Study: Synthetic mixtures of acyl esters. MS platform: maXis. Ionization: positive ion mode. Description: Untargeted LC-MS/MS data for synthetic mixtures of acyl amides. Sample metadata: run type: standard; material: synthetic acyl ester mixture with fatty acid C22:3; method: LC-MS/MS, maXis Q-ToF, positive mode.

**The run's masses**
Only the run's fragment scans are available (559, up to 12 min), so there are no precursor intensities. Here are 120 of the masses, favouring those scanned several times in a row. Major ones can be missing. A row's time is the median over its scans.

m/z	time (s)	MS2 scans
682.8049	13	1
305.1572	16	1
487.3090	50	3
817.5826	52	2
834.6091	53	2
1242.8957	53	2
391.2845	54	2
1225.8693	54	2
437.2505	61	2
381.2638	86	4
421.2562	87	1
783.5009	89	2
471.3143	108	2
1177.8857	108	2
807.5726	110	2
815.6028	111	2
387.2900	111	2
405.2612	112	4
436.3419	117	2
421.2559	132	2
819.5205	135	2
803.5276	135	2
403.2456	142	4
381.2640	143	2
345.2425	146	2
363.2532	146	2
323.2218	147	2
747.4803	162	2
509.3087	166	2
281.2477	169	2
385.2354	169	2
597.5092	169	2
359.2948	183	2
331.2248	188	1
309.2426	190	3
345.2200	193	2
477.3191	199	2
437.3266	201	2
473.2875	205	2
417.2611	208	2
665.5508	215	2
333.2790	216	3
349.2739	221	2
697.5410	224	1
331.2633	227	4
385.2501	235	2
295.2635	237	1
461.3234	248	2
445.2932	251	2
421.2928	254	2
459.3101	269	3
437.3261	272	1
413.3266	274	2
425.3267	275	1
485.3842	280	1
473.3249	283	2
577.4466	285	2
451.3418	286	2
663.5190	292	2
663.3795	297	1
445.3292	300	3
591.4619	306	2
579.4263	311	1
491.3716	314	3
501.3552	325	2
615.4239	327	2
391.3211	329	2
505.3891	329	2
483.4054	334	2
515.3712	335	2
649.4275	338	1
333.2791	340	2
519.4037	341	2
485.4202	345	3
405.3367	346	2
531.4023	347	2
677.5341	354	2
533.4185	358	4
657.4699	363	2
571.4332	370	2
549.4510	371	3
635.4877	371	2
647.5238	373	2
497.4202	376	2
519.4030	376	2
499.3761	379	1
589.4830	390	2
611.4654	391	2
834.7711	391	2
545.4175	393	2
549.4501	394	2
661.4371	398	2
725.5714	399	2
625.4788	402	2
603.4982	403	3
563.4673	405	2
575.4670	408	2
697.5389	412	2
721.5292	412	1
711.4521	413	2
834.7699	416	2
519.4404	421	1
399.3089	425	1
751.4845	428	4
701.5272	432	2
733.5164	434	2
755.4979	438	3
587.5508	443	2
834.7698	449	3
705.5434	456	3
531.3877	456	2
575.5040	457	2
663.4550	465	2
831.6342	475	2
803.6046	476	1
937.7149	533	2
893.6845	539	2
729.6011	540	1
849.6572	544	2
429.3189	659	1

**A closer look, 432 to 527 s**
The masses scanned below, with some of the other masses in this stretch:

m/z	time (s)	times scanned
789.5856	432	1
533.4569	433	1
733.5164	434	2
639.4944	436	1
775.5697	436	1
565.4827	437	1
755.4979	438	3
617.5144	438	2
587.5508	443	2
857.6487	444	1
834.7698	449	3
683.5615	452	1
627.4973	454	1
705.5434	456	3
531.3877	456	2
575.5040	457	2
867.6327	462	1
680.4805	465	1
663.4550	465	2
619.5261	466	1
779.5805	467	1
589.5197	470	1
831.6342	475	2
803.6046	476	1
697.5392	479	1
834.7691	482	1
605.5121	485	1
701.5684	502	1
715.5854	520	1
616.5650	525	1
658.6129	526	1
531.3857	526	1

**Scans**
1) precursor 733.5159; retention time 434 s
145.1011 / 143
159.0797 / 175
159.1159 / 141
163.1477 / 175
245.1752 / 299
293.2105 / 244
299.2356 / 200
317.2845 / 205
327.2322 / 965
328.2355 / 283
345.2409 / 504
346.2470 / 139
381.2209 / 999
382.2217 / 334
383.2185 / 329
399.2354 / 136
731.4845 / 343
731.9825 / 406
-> No confident formula. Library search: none.

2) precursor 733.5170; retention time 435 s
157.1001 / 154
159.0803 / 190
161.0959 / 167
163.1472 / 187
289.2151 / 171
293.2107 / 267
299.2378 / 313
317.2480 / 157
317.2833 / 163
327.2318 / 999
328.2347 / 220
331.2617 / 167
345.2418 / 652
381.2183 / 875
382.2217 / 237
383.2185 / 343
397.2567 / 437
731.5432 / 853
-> No confident formula. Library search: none.

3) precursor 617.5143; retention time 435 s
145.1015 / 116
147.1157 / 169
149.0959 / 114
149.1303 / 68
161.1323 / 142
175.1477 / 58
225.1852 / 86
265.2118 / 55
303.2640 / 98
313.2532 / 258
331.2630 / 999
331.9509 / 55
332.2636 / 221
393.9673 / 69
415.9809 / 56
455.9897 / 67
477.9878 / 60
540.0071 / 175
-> Likely formula C39H68O5 ([M+H]+, ion C39H69O5+). (p = 0.80).
Peak formulas, by exact mass:
- 331.2630 C22H35O2+
- 313.2532 C22H33O+
- 225.1852 C14H25O2+
- 175.1477 C13H19+
- 149.0959 C10H13O+

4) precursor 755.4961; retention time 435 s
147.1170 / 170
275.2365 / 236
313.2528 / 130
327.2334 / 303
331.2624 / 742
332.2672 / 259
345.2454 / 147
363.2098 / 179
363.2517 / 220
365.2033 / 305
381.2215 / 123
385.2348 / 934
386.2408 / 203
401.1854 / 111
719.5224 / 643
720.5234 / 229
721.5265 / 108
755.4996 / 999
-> No confident formula. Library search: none.

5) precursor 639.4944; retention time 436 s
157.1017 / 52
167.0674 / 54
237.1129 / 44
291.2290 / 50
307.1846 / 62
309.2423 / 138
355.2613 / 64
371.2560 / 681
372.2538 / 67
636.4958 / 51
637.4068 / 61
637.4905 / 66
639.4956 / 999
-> Comes out with scan 3, and the two masses fit one molecule, C39H68O5, as [M+H]+ there and [M+Na]+ here. The ion is then C39H68NaO5+.
Peak formulas, by exact mass:
- 371.2560 C22H36NaO3+
- 355.2613 C22H36NaO2+
- 309.2423 C19H33O3+
- 291.2290 C17H32NaO2+
- 167.0674 C7H12NaO3+
- 157.1017 C12H13+

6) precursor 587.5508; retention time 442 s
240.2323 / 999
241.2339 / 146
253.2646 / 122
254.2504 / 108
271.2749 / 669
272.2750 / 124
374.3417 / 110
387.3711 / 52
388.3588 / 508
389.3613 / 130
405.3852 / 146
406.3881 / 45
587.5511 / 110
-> Ion formula probably C38H71N2O2+. (p = 0.64).
Peak formulas, by exact mass:
- 587.5511 C38H71N2O2+ precursor
- 374.3417 C25H44NO+
- 271.2749 C16H35N2O+
- 240.2323 C15H30NO+

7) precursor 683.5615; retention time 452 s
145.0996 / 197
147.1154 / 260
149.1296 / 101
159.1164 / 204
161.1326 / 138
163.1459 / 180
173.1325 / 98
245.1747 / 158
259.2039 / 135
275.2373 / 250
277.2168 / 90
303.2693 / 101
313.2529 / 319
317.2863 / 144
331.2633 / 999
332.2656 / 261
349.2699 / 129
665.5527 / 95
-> Ion formula probably C44H75O5+.
Peak formulas, by exact mass:
- 331.2633 C22H35O2+
- 313.2529 C22H33O+
- 277.2168 C18H29O2+
- 275.2373 C19H31O+
- 245.1747 C13H25O4+
- 173.1325 C13H17+

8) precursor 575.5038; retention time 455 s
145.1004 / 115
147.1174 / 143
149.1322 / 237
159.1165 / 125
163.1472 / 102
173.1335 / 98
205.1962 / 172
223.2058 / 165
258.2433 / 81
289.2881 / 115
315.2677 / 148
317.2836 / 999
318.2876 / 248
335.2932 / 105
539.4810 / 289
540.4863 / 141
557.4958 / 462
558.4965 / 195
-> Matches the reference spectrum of *OCCCCCCCCCCCCCCC(=O)O with * = one 22:3 acyl chain: C37H66O4, ion [M+H]+.
Peak formulas, by exact mass:
- 539.4810 C37H63O2+ loss of 2 H2O
- 335.2932 C22H39O2+
- 317.2836 C22H37O+
- 315.2677 C22H35O+
- 289.2881 C21H37+
- 223.2058 C15H27O+

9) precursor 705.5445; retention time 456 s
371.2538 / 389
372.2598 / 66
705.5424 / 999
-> Ion formula probably C44H74NaO5+. This ion alone may not settle the call.

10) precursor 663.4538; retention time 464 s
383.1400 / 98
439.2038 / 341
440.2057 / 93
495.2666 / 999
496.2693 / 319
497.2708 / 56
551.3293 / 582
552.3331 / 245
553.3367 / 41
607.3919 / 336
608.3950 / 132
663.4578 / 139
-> [M+H]+, C42H63O4P, CC(C)(C)c1ccc(OP(=O)(Oc2ccc(C(C)(C)C)cc2C(C)(C)C)Oc2ccc(C(C)(C)C)cc2C(C)(C)C)c(C(C)(C)C)c1, Tris(2,4-di-tert-butylphenyl)phosphate [level 2].
Peak formulas, by exact mass:
- 663.4578 C42H64O4P+ precursor
- 607.3919 C38H56O4P+ loss of C4H8
- 551.3293 C34H48O4P+
- 495.2666 C30H40O4P+
- 439.2038 C26H32O4P+
- 383.1400 C22H24O4P+

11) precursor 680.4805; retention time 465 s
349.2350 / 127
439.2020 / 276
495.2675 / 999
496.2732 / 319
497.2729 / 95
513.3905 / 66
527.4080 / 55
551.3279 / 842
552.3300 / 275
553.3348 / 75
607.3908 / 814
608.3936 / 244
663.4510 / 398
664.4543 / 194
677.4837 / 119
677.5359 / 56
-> Appears at about the same time as scan 10, and the two masses fit one molecule, C42H63O4P, as [M+H]+ there and [M+NH4]+ here. That would make the ion C42H67NO4P+.
Peak formulas, by exact mass:
- 663.4510 C42H64O4P+ loss of NH3
- 607.3908 C38H56O4P+ loss of C4H11N
- 551.3279 C34H48O4P+
- 439.2020 C26H32O4P+

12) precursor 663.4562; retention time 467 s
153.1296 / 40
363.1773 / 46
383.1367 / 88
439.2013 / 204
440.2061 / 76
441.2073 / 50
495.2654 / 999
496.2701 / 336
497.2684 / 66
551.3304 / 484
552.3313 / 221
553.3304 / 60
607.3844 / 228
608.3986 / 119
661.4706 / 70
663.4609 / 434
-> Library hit: Tris(2,4-di-tert-butylphenyl)phosphate; C42H63O4P; [M+H]+; CC(C)(C)c1ccc(OP(=O)(Oc2ccc(C(C)(C)C)cc2C(C)(C)C)Oc2ccc(C(C)(C)C)cc2C(C)(C)C)c(C(C)(C)C)c1.
Peak formulas, by exact mass:
- 608.3986 C38H57O4P+•
- 495.2654 C30H40O4P+

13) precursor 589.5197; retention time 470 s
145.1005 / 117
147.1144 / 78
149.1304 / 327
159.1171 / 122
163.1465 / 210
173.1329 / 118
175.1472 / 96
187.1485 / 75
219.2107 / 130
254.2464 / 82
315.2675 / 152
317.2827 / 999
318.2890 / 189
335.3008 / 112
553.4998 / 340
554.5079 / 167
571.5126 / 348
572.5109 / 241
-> Ion formula C38H69O4+; adduct and structure open.

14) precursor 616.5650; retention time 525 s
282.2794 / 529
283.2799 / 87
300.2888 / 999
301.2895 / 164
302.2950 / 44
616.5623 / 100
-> Ion formula probably C38H75NNaO3+. This ion alone may not settle the call. (p = 0.59).
Peak formulas, by exact mass:
- 616.5623 C38H75NNaO3+ precursor
- 300.2888 C18H38NO2+
- 282.2794 C18H36NO+

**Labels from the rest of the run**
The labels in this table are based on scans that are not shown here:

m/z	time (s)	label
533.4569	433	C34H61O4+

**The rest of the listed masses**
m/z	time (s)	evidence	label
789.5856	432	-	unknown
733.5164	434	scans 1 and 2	unknown
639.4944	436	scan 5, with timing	probably [M+Na]+ of the molecule that gives 617.5144 (C39H68O5)
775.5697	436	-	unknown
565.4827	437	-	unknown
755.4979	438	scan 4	unknown
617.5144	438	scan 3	probably C39H68O5 [M+H]+
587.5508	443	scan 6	tentatively C38H71N2O2+
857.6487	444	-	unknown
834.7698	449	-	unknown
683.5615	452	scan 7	tentatively C44H75O5+
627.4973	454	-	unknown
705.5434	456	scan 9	tentatively C44H74NaO5+
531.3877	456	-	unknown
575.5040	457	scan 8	probably C37H66O4 [M+H]+
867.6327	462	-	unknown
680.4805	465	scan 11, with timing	probably [M+NH4]+ of the molecule that gives 663.4550 (putatively Tris(2,4-di-tert-butylphenyl)phosphate), usually a lab contaminant
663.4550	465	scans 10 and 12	putatively Tris(2,4-di-tert-butylphenyl)phosphate, C42H63O4P [M+H]+, usually a lab contaminant
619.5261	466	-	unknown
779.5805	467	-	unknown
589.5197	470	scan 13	probably C38H69O4+
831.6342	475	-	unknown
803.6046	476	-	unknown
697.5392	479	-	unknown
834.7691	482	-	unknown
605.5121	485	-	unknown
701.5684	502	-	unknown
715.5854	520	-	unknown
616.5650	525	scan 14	tentatively C38H75NNaO3+
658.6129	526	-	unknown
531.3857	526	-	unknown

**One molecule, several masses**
- At 438 s, 2 masses probably come from one molecule, C39H68O5: 617.5144 [M+H]+ and 639.4944 [M+Na]+.
- At 465 s, 2 masses probably come from one molecule, putatively Tris(2,4-di-tert-butylphenyl)phosphate (C42H63O4P), usually a lab contaminant: 663.4550 [M+H]+ and 680.4805 [M+NH4]+.